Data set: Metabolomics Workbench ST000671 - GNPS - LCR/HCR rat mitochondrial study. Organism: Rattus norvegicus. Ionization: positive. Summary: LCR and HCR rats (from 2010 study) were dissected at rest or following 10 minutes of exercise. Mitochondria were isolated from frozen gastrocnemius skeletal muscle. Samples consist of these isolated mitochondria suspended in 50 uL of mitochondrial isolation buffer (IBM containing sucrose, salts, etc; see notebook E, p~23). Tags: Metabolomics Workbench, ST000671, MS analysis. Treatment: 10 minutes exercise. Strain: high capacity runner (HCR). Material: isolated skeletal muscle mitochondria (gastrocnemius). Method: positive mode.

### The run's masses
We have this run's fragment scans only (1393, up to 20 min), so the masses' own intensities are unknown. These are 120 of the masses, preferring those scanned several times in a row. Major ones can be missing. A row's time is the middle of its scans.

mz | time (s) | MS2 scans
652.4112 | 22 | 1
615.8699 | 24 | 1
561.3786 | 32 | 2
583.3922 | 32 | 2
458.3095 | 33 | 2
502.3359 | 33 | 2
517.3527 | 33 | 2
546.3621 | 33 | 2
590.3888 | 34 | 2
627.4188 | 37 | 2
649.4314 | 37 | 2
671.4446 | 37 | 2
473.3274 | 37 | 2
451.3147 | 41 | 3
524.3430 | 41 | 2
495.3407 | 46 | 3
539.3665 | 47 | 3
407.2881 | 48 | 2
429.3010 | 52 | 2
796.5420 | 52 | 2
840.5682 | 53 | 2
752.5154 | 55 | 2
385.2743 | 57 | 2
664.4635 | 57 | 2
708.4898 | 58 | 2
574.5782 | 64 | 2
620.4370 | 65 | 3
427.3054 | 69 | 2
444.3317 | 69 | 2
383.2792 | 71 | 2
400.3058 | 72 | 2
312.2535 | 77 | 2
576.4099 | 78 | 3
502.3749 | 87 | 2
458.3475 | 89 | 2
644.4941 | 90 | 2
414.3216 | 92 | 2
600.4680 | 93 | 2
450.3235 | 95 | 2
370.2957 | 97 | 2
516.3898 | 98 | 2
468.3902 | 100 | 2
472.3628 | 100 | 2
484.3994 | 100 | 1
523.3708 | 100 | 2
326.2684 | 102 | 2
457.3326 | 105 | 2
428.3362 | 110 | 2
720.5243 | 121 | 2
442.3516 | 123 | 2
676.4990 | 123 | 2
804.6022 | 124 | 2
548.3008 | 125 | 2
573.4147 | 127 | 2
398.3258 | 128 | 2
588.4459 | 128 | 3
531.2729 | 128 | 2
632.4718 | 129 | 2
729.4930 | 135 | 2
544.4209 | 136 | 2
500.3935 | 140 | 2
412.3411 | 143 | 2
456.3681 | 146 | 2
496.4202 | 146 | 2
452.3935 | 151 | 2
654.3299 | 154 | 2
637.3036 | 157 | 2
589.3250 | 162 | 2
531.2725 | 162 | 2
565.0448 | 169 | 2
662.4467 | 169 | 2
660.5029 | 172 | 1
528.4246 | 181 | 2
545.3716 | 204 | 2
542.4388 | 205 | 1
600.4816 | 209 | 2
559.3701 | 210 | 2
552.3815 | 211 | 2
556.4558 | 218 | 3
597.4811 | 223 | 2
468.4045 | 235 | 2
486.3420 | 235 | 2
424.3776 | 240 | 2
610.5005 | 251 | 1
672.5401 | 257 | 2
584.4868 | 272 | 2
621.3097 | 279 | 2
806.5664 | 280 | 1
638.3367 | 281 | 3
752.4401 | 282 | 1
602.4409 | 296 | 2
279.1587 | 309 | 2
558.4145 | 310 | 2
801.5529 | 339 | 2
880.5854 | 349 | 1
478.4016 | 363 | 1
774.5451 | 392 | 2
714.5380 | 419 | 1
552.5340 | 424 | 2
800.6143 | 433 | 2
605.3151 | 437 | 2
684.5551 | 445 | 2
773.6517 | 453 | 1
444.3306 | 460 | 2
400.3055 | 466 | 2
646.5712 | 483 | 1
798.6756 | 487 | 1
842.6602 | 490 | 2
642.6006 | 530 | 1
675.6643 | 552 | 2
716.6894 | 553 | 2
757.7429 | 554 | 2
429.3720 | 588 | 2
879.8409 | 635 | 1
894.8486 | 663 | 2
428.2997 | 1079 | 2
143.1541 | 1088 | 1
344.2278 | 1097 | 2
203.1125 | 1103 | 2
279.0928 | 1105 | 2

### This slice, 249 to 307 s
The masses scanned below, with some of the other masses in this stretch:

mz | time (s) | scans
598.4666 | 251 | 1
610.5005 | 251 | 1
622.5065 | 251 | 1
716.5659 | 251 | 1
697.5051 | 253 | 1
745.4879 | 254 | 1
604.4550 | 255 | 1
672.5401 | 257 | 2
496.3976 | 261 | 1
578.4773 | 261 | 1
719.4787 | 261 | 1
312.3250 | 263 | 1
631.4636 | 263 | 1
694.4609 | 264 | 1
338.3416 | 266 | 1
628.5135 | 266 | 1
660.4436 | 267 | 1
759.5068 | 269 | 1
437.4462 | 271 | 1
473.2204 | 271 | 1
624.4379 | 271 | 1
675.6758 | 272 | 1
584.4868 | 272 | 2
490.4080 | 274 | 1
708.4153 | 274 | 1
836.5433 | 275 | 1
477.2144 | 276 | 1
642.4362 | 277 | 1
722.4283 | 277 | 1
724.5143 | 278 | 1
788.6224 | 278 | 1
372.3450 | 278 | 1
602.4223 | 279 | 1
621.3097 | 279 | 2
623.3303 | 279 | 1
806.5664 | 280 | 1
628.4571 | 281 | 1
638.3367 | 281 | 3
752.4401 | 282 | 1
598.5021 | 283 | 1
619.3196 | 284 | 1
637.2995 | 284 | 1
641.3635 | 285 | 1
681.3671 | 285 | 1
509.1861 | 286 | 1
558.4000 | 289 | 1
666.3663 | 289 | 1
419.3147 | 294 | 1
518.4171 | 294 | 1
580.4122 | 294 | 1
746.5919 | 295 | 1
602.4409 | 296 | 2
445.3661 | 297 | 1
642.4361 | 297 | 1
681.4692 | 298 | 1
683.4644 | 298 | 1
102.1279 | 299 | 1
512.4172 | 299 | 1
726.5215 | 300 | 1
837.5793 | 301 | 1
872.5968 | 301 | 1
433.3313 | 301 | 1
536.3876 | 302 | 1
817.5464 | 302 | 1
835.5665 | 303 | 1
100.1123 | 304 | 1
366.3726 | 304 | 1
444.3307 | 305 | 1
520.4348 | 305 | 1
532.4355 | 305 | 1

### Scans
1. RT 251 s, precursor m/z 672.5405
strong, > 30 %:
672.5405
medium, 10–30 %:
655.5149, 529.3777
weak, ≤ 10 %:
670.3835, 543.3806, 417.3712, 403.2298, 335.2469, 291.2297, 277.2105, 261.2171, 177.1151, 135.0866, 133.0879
Ion formula probably C38H74NO8+. A better scan would help confirm this.

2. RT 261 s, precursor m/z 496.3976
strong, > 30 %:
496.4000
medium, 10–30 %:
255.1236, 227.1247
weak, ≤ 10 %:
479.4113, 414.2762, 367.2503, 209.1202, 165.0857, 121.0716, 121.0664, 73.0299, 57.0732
Ion formula probably C29H54NO5+. This ion alone may not settle the call.

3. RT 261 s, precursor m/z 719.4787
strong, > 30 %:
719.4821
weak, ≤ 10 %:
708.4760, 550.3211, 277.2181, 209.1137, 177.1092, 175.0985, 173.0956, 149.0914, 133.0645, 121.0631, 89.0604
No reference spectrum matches. No formula scored well. Low-mass fragments fit 149.0914 C5H13N2O3+, 89.0604 C4H9O2+. Commonly read as 89.0604 (polyethylene glycol unit), though other structures fit.

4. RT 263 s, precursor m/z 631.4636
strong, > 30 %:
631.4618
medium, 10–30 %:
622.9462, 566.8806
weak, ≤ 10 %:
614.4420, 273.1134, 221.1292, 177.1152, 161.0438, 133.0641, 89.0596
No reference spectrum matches. No formula scored well. Mass differences fit NH3 to 614.4420. Low-mass fragments fit 89.0596 C4H9O2+. Commonly read as 89.0596 (polyethylene glycol unit), though other structures fit.

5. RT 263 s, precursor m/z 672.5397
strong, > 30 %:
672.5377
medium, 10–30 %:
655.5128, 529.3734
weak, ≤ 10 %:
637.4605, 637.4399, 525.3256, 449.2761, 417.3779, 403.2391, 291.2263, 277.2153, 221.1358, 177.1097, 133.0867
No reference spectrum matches. No formula scored well. Mass differences fit NH3 to 655.5128. Low-mass fragments fit 133.0867 C6H13O3+.

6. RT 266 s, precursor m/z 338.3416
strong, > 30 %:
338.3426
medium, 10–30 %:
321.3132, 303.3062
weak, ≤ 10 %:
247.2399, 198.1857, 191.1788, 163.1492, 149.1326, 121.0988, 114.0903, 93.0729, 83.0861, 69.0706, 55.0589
The ion is C22H44NO+.

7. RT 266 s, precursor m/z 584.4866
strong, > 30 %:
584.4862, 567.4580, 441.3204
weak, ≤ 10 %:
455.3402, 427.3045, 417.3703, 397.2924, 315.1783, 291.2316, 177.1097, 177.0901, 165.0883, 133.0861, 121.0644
Ion formula probably C34H66NO6+. This spectrum alone may not be enough to confirm it.

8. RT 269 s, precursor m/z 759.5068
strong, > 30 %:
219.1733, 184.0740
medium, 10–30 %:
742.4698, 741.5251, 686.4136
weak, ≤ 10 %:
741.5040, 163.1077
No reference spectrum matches. Tentative formulas, best first: C37H75O15+ 0.17. Low-mass fragments fit 163.1077 C6H15N2O3+.

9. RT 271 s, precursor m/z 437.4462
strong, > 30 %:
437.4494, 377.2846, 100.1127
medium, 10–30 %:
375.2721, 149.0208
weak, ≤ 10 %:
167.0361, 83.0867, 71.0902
Ion formula probably C28H57N2O+. A better scan would help confirm this.

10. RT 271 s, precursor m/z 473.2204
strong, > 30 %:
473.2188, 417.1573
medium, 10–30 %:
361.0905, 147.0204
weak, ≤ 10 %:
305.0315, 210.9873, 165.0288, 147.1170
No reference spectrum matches. No formula scored well. Mass differences fit C4H8 to 417.1573. Low-mass fragments fit 147.1170 C11H15+.

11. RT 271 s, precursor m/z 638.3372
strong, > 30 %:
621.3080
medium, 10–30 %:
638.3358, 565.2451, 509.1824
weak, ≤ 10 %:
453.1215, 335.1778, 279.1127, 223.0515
Fragments: 621.3080 C33H51O7P2+, 565.2451 C29H43O7P2+, 453.1215 C21H27O7P2+. Ion formula probably C33H54NO7P2+.
Candidates for C33H50O7P2 [M+NH4]+, with the chance of each: CC(C)(C)c1ccc(OP2OCC3(CO2)COP(=O)(Oc2ccc(C(C)(C)C)cc2C(C)(C)C)OC3)c(C(C)(C)C)c1 (0.39); something else (0.61)

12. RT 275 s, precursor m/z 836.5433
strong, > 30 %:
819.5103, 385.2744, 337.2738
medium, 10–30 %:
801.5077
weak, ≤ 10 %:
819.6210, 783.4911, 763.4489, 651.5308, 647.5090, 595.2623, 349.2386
Peaks explained: 801.5077 C46H74O9P+, 337.2738 C21H37O3+. Ion C46H79NO10P+, likely [M+NH4]+ of C46H75O10P; structure open.

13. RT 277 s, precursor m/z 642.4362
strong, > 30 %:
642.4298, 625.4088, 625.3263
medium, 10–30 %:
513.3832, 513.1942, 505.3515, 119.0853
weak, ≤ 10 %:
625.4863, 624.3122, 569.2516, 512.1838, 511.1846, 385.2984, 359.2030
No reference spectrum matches. No formula scored well. Mass differences fit NH3 to 625.4088. Low-mass fragments fit 119.0853 C9H11+.

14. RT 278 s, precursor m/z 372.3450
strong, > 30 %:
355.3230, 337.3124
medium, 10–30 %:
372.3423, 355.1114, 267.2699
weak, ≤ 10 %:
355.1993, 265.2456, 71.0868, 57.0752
Ion C22H46NO3+, likely [M+NH4]+ of C22H42O3; structure open.

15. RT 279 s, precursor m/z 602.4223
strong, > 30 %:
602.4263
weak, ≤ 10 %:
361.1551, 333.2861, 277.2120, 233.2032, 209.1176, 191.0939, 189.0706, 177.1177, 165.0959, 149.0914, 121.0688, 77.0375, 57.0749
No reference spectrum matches. No formula scored well. Low-mass fragments fit 149.0914 C5H13N2O3+.

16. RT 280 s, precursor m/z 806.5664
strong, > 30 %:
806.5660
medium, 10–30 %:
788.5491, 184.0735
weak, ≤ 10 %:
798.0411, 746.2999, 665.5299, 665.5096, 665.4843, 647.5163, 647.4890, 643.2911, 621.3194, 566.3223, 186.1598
Assigned product ions: 665.5299 C40H74O5P+, 184.0735 C5H15NO4P+. PC 38:6, C46H80NO8P, [M+H]+; phosphatidylcholine by its class-specific fragments.

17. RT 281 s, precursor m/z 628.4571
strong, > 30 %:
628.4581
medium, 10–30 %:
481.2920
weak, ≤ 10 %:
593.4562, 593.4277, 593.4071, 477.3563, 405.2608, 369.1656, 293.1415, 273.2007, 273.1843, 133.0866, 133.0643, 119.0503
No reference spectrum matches. No formula scored well. Low-mass fragments fit 133.0866 C6H13O3+.

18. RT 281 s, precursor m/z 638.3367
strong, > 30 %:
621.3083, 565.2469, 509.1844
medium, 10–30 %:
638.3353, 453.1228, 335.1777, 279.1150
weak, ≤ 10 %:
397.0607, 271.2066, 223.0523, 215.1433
Ion formula probably C33H54NO7P2+.
Candidates for C33H50O7P2 [M+NH4]+, with the chance of each: CC(C)(C)c1ccc(OP2OCC3(CO2)COP(=O)(Oc2ccc(C(C)(C)C)cc2C(C)(C)C)OC3)c(C(C)(C)C)c1 (0.39); something else (0.61)

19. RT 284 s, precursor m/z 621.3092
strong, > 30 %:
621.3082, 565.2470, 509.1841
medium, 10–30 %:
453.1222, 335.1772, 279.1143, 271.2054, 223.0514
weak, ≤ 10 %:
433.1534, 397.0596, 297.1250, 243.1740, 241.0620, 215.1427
Fragments: 565.2470 C29H43O7P2+, 509.1841 C25H35O7P2+, 453.1222 C21H27O7P2+, 223.0514 C11H12O3P+. Ion C33H51O7P2+, likely [M+H]+ of C33H50O7P2; structure open.

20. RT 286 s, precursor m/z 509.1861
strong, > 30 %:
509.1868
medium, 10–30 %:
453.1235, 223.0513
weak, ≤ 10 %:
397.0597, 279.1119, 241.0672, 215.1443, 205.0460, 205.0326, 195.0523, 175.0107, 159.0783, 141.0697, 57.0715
Likely metal adduct ion.

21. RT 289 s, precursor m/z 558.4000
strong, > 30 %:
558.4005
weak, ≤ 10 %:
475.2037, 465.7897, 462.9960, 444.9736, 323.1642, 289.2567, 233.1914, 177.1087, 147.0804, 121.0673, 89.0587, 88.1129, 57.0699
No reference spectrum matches. No formula scored well. Low-mass fragments fit 88.1129 C5H14N+, 57.0699 C4H9+.

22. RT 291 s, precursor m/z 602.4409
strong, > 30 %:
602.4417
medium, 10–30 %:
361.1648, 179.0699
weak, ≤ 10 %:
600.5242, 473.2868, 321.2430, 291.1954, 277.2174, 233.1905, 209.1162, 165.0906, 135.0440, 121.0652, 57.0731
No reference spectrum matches. Tentative formulas, best first: C36H60NO6+ 0.70. Assuming C36H60NO6+: assigned ions: 361.1648 C20H25O6+, 291.1954 C18H27O3+, 209.1162 C12H17O3+, 179.0699 C10H11O3+, 165.0906 C10H13O2+, 121.0652 C8H9O+.

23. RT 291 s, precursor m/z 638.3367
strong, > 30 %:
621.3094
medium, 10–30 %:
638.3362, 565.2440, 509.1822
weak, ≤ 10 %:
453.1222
Comes out with scan 19, and the two masses fit one molecule, C33H50O7P2, as [M+H]+ there and [M+NH4]+ here. That would make the ion C33H54NO7P2+.
Candidates for C33H50O7P2 [M+NH4]+, with the chance of each: CC(C)(C)c1ccc(OP2OCC3(CO2)COP(=O)(Oc2ccc(C(C)(C)C)cc2C(C)(C)C)OC3)c(C(C)(C)C)c1 (0.39); something else (0.61)

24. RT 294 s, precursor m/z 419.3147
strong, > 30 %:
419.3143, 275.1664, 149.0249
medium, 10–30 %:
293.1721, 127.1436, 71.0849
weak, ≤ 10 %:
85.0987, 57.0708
The ion is C26H43O4+. A better scan would help confirm this.

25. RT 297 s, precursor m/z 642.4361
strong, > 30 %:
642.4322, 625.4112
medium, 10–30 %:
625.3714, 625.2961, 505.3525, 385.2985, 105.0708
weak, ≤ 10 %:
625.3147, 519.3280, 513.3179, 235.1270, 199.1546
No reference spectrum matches. No formula scored well. Mass differences fit NH3 to 625.4112. Low-mass fragments fit 105.0708 C8H9+.

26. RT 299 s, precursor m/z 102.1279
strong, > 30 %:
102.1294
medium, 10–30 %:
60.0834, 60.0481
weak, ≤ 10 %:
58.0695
Ion formula probably C6H16N+.

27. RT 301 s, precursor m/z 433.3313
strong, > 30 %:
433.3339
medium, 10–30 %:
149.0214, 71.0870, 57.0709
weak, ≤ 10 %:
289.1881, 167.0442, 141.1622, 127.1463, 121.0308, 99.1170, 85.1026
The ion is C27H45O4+. A better scan would help confirm this.

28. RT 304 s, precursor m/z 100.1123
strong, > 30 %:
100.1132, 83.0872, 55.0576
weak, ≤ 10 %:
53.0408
The ion is C6H14N+.

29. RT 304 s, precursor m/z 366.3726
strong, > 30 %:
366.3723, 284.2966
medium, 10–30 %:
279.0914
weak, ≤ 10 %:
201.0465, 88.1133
[M+H]+ of C24H47NO; a weak lead is N-cyclohexyloctadecanamide, CCCCCCCCCCCCCCCCCC(=O)NC1CCCCC1 or something close to it.

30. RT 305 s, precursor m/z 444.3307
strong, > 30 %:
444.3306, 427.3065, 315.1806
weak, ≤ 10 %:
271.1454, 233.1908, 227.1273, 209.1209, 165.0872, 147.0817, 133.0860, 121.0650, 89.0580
[M+NH4]+ of C24H42O6; a weak lead is CC(C)(C)CC(C)(C)c1ccc(OCCOCCOCCOCCOCCO)cc1 or something close to it.
Candidates for C24H42O6 [M+NH4]+, with the chance of each: CC(C)(C)CC(C)(C)c1ccc(OCCOCCOCCOCCOCCO)cc1 (0.45); something else (0.55)

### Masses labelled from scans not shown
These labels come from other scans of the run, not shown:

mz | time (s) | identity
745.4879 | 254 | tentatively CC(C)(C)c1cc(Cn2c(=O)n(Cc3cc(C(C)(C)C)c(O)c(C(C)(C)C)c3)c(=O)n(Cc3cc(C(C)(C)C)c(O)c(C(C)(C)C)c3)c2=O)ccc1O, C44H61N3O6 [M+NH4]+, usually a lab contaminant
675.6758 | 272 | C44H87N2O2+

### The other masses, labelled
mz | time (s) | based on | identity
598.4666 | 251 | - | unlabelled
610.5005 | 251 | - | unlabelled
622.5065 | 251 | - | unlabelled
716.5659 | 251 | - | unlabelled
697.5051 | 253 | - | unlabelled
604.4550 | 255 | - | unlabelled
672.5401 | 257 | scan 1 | tentatively C38H74NO8+
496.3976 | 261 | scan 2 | tentatively C29H54NO5+
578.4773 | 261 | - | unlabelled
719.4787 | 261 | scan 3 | unlabelled
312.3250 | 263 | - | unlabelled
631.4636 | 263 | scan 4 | unlabelled
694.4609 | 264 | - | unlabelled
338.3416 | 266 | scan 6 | probably C22H44NO+
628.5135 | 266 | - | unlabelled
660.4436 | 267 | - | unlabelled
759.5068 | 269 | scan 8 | unlabelled
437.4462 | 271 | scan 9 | tentatively C28H57N2O+
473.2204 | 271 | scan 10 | unlabelled
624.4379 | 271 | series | probably a PEG-type polymer or detergent, in a series 44.026 Da apart in neutral mass
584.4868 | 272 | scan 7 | tentatively C34H66NO6+
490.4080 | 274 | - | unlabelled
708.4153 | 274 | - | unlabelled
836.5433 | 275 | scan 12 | probably C46H75O10P [M+NH4]+
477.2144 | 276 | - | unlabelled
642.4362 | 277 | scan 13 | unlabelled
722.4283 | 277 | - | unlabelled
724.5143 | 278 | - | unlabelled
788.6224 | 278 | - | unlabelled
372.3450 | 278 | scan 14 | probably C22H42O3 [M+NH4]+
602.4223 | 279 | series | probably a PEG-type polymer or detergent, in a series 44.026 Da apart in neutral mass
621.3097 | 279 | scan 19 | probably C33H50O7P2 [M+H]+
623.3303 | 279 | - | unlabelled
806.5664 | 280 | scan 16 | PC 38:6, C46H80NO8P [M+H]+
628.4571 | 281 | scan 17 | unlabelled
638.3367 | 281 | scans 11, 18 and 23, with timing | probably [M+NH4]+ of the molecule that gives 621.3097 (C33H50O7P2)
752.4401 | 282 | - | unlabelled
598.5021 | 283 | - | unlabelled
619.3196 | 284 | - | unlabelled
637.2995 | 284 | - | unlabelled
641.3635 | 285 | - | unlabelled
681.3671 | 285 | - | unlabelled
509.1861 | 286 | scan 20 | probably a metal adduct ion
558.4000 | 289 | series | probably a PEG-type polymer or detergent, in a series 44.026 Da apart in neutral mass
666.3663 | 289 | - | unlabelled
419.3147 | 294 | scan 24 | probably C26H43O4+
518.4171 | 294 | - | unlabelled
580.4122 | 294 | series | probably a PEG-type polymer or detergent, in a series 44.026 Da apart in neutral mass
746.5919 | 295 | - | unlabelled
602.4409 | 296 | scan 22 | unlabelled
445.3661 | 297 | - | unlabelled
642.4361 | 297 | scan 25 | unlabelled
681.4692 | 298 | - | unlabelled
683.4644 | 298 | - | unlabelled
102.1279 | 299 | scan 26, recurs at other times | tentatively C6H16N+ (perhaps background, or a peak's tail)
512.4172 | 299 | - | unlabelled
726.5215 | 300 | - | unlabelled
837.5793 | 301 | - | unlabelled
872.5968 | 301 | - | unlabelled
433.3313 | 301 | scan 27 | probably C27H45O4+
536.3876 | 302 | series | probably a PEG-type polymer or detergent, in a series 44.026 Da apart in neutral mass
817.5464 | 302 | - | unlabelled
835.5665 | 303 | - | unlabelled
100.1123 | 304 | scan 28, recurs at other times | probably C6H14N+ (perhaps background, or a peak's tail)
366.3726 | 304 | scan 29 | tentatively N-cyclohexyloctadecanamide or an isomer, C24H47NO [M+H]+, usually a lab contaminant
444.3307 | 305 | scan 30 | tentatively CC(C)(C)CC(C)(C)c1ccc(OCCOCCOCCOCCOCCO)cc1 or an isomer, C24H42O6 [M+NH4]+, usually a lab contaminant
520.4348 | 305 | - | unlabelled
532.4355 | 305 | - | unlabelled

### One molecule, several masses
- At 279 s, 2 masses probably come from one molecule, C33H50O7P2: 621.3097 [M+H]+ and 638.3367 [M+NH4]+.